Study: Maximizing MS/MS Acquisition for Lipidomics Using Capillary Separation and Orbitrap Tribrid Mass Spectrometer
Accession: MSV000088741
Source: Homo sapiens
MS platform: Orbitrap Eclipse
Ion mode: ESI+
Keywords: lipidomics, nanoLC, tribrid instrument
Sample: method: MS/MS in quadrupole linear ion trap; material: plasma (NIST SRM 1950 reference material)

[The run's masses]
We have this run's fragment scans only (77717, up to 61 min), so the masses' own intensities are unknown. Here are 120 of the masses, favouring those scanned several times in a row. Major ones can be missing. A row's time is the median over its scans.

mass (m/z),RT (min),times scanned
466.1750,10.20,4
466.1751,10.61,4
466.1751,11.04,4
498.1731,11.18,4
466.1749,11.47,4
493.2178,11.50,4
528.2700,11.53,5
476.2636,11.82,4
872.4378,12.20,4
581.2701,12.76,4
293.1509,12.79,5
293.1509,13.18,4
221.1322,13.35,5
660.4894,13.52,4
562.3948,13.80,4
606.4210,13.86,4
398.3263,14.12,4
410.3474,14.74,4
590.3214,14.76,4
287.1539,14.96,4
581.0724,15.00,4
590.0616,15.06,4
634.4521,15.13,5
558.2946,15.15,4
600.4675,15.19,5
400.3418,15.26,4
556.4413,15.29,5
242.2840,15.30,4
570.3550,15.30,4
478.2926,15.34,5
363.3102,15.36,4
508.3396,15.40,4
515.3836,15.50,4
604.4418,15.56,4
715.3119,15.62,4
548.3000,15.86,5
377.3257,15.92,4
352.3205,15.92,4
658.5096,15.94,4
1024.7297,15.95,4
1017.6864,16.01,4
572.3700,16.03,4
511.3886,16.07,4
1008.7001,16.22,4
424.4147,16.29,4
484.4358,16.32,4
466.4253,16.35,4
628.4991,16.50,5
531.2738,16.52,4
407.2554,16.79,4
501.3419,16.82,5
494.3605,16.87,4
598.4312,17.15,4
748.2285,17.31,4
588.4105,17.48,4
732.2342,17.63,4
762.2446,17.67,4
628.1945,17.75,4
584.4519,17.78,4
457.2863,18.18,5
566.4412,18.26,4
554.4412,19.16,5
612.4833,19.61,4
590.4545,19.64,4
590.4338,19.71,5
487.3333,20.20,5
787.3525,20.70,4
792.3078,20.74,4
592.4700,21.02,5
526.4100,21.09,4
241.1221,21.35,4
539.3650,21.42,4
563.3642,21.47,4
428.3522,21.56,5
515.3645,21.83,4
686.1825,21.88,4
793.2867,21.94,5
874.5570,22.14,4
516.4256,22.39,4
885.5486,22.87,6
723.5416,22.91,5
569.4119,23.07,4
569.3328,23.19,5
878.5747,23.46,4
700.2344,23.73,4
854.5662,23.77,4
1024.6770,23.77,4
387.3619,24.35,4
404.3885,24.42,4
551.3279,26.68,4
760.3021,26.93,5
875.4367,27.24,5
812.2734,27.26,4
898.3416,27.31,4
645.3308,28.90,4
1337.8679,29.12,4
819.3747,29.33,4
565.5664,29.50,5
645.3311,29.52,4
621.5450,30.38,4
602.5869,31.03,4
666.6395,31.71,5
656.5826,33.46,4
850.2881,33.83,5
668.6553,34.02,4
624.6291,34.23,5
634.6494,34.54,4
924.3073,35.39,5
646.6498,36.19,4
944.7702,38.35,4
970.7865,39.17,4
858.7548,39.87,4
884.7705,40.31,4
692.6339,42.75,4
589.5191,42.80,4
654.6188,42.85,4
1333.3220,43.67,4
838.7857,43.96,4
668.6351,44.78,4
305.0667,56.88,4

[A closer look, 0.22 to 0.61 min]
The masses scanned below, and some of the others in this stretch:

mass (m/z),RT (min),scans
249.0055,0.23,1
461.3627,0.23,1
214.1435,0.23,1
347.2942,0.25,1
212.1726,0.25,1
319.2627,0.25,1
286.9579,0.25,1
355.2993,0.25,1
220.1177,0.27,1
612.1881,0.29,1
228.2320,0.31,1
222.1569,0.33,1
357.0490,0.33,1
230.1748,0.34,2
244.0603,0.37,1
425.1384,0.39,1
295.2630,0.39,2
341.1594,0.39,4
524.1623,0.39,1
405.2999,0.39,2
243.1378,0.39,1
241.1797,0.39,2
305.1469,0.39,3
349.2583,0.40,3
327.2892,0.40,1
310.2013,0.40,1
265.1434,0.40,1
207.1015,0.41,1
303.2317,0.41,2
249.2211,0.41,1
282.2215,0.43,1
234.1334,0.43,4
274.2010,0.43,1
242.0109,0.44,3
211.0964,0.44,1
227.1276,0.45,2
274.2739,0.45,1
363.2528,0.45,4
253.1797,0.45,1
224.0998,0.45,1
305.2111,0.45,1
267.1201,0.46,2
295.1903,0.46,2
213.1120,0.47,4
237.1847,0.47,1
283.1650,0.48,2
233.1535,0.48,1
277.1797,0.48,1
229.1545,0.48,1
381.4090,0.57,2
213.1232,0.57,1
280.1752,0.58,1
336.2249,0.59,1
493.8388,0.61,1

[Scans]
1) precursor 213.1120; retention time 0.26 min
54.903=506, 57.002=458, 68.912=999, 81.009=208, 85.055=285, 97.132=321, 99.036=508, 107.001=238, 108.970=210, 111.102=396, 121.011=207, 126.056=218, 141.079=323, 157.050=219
Losses from the precursor: C4H8 to 157.050. No confident formula. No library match.

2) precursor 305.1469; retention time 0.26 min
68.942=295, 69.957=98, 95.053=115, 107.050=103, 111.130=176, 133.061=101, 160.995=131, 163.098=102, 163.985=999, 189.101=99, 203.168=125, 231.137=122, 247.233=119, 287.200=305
Tentative composition C14H22N2NaO4+. This ion alone may not settle the call.

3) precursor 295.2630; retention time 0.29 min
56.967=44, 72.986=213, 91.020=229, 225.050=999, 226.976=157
Likely siloxane background ion. This scan alone may not settle the call. Estimated probability 0.93.

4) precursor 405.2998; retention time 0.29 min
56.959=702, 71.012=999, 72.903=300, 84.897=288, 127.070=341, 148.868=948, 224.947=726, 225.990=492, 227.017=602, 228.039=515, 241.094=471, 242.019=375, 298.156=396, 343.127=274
Tentative composition C25H41O4+. Much of the strong signal is not assigned to this ion.

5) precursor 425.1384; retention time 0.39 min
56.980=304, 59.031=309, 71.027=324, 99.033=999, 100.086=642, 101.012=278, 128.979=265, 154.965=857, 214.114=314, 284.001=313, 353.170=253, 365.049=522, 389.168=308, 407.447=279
No confident formula. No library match.

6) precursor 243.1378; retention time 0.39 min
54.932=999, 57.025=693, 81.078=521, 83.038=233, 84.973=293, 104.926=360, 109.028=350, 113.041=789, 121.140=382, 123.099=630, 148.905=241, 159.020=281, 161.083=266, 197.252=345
No confident formula. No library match.

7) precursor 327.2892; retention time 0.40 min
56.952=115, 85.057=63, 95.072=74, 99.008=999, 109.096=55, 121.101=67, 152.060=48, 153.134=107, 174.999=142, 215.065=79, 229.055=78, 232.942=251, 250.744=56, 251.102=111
Tentative composition C20H39O3+.

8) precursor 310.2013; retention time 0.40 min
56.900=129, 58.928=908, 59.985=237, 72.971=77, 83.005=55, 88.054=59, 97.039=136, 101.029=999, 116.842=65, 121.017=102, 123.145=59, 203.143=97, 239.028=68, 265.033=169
Tentative composition C17H28NO4+. Much of the strong signal is not assigned to this ion.

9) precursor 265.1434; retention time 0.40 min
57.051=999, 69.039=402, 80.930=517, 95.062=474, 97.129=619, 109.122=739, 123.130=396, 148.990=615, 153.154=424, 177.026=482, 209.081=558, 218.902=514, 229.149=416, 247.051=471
Tentative composition C15H21O4+. Much of the strong signal is not assigned to this ion.

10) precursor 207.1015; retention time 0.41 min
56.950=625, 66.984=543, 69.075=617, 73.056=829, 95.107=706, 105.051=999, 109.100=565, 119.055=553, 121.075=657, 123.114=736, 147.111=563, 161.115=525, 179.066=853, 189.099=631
Tentative composition C12H15O3+. Much of the strong signal is not assigned to this ion.

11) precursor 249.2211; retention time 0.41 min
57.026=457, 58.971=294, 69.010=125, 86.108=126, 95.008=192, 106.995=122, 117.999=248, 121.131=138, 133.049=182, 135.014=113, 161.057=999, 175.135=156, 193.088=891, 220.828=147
No confident formula. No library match.

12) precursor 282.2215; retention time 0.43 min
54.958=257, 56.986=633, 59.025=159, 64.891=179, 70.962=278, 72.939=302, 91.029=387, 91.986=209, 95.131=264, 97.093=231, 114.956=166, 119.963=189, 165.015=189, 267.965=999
No confident formula. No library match.

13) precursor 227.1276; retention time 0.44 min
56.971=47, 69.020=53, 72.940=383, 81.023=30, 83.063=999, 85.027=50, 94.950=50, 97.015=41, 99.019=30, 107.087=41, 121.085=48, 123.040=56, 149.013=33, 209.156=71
Composition C12H19O4+; not identified further. This scan alone may not settle the call. Much of the strong signal is not assigned to this ion.

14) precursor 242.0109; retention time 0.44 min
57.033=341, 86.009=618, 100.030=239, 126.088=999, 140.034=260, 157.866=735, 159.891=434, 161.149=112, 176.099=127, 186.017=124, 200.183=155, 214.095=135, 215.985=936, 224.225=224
No confident formula. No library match.

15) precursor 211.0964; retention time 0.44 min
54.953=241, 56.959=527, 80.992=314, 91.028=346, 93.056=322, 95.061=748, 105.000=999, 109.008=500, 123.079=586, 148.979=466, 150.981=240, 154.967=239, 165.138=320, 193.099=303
No confident formula. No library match.

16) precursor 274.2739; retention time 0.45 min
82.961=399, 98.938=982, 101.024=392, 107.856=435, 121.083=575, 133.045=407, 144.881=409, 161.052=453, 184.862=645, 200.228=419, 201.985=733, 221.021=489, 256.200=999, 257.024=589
Tentative composition C16H36NO2+.

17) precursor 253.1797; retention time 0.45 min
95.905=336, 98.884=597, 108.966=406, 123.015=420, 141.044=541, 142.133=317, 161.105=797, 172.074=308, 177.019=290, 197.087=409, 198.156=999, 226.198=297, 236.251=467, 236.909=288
No confident formula. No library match.

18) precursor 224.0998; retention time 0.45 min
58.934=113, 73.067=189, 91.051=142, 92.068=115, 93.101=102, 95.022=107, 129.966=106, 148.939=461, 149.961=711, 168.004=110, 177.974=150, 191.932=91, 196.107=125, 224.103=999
No confident formula. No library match.

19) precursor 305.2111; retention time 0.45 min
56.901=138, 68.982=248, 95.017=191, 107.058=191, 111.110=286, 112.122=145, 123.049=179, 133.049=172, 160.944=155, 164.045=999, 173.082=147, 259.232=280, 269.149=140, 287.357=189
Tentative composition C19H29O3+. Much of the strong signal is not assigned to this ion.

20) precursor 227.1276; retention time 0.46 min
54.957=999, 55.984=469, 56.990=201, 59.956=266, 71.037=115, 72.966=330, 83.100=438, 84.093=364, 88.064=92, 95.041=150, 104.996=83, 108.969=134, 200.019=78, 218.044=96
Composition C12H19O4+; not identified further. This scan alone may not settle the call. Much of the strong signal is not assigned to this ion.

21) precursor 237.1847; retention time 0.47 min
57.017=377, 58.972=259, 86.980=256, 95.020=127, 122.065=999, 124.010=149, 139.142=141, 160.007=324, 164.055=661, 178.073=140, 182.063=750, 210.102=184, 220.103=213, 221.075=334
Tentative composition C15H25O2+. Much of the strong signal is not assigned to this ion.

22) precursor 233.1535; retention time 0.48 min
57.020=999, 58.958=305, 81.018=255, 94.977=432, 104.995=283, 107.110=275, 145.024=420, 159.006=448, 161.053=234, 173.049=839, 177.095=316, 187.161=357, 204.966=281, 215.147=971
Tentative composition C15H21O2+. This scan alone may not settle the call. Much of the strong signal is not assigned to this ion.

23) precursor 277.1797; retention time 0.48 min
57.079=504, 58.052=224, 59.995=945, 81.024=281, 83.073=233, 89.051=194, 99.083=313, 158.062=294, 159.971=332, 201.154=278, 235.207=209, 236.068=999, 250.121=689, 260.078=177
No confident formula. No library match.

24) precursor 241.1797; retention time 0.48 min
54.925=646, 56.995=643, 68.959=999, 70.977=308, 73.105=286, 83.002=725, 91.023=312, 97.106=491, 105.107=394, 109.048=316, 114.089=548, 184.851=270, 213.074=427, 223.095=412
Tentative composition C14H25O3+. The call may need more than this one scan. Much of the strong signal is not assigned to this ion.

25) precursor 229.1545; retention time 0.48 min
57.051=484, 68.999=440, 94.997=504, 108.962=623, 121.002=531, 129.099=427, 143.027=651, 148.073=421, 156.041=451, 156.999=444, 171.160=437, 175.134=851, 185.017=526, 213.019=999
Tentative composition C11H21N2O3+. This scan alone may not settle the call. Much of the strong signal is not assigned to this ion.

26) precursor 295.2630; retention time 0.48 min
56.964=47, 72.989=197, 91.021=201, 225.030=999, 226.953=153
Likely siloxane background ion. This scan alone may not settle the call. Estimated probability 0.93.

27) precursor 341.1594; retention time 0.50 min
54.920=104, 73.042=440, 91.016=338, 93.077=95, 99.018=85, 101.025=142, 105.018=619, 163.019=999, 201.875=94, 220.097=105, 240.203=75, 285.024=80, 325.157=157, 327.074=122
No confident formula. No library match.

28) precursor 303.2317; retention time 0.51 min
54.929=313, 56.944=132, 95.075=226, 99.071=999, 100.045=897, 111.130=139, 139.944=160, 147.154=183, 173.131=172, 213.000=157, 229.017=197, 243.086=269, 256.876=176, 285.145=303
Tentative composition C20H31O2+. Much of the strong signal is not assigned to this ion.

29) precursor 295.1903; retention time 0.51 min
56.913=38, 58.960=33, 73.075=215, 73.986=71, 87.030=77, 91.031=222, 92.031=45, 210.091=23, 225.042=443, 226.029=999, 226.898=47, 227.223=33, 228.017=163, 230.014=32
Likely siloxane background ion. This scan alone may not settle the call. Estimated probability 0.93.

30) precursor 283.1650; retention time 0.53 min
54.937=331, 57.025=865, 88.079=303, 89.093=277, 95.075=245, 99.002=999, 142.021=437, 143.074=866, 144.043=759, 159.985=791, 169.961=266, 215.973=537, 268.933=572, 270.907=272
Tentative composition C14H23N2O4+. This scan alone may not settle the call. Much of the strong signal is not assigned to this ion.

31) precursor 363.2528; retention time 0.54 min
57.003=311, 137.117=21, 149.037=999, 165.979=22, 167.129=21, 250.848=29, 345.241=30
Tentative composition C22H35O4+. This scan alone may not settle the call. Much of the strong signal is not assigned to this ion.

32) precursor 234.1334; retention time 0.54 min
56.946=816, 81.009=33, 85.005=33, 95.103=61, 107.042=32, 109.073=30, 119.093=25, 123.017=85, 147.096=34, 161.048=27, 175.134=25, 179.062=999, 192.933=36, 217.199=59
Tentative composition C10H20NO5+. This scan alone may not settle the call. Much of the strong signal is not assigned to this ion.

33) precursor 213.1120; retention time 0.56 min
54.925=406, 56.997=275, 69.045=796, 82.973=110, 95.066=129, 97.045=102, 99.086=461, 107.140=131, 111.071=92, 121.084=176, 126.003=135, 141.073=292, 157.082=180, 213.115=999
No confident formula. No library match.

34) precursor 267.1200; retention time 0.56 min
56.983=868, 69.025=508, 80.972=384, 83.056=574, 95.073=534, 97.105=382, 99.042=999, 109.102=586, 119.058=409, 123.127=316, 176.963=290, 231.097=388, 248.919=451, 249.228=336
Losses from the precursor: 2 H2O to 231.097. No confident formula. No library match.

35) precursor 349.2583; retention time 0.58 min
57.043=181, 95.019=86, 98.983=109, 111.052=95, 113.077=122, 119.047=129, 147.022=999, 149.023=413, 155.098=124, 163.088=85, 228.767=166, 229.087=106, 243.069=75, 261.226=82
Tentative composition C18H37O6+.

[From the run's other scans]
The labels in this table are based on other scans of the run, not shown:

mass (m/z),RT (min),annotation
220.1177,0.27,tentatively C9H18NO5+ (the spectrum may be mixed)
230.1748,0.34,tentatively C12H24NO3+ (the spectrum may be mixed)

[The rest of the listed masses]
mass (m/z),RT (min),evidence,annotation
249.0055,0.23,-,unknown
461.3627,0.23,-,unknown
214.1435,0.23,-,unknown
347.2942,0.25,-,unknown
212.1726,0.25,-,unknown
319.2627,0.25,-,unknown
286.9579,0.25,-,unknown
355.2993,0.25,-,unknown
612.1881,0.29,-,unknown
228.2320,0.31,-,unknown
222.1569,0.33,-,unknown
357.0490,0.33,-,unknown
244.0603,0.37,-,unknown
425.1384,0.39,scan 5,unknown
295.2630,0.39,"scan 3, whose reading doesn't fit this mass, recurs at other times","unknown (perhaps background, or a peak's tail)"
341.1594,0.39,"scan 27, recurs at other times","unknown (perhaps background, or a peak's tail)"
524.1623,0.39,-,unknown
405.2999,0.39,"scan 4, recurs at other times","tentatively C25H41O4+ (the spectrum may be mixed) (perhaps background, or a peak's tail)"
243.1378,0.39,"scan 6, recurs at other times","unknown (perhaps background, or a peak's tail)"
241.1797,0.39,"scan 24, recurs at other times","tentatively C14H25O3+ (the spectrum may be mixed) (perhaps background, or a peak's tail)"
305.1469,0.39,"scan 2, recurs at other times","tentatively C14H22N2NaO4+ (perhaps background, or a peak's tail)"
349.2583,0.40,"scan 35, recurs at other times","tentatively C18H37O6+ (perhaps background, or a peak's tail)"
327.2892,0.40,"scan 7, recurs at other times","tentatively C20H39O3+ (perhaps background, or a peak's tail)"
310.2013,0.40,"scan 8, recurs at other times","tentatively C17H28NO4+ (the spectrum may be mixed) (perhaps background, or a peak's tail)"
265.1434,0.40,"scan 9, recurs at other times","tentatively C15H21O4+ (the spectrum may be mixed) (perhaps background, or a peak's tail)"
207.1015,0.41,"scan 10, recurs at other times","tentatively C12H15O3+ (the spectrum may be mixed) (perhaps background, or a peak's tail)"
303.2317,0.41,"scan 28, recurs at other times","tentatively C20H31O2+ (the spectrum may be mixed) (perhaps background, or a peak's tail)"
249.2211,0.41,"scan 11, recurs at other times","unknown (perhaps background, or a peak's tail)"
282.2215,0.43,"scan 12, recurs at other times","unknown (perhaps background, or a peak's tail)"
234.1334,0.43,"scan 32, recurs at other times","tentatively C10H20NO5+ (the spectrum may be mixed) (perhaps background, or a peak's tail)"
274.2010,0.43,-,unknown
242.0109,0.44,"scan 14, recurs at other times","unknown (perhaps background, or a peak's tail)"
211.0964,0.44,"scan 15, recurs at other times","unknown (perhaps background, or a peak's tail)"
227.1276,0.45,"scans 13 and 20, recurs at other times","probably C12H19O4+ (the spectrum may be mixed) (perhaps background, or a peak's tail)"
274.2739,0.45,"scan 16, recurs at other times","tentatively C16H36NO2+ (perhaps background, or a peak's tail)"
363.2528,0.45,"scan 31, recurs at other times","tentatively C22H35O4+ (the spectrum may be mixed) (perhaps background, or a peak's tail)"
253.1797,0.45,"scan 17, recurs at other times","unknown (perhaps background, or a peak's tail)"
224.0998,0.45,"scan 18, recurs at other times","unknown (perhaps background, or a peak's tail)"
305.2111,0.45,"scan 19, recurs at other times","tentatively C19H29O3+ (the spectrum may be mixed) (perhaps background, or a peak's tail)"
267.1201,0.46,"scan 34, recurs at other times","unknown (perhaps background, or a peak's tail)"
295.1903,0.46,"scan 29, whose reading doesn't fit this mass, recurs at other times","unknown (perhaps background, or a peak's tail)"
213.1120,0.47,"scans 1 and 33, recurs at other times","unknown (perhaps background, or a peak's tail)"
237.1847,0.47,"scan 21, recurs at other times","tentatively C15H25O2+ (the spectrum may be mixed) (perhaps background, or a peak's tail)"
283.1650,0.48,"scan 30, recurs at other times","tentatively C14H23N2O4+ (the spectrum may be mixed) (perhaps background, or a peak's tail)"
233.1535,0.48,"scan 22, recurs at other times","tentatively C15H21O2+ (the spectrum may be mixed) (perhaps background, or a peak's tail)"
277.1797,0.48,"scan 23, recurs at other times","unknown (perhaps background, or a peak's tail)"
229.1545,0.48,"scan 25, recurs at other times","tentatively C11H21N2O3+ (the spectrum may be mixed) (perhaps background, or a peak's tail)"
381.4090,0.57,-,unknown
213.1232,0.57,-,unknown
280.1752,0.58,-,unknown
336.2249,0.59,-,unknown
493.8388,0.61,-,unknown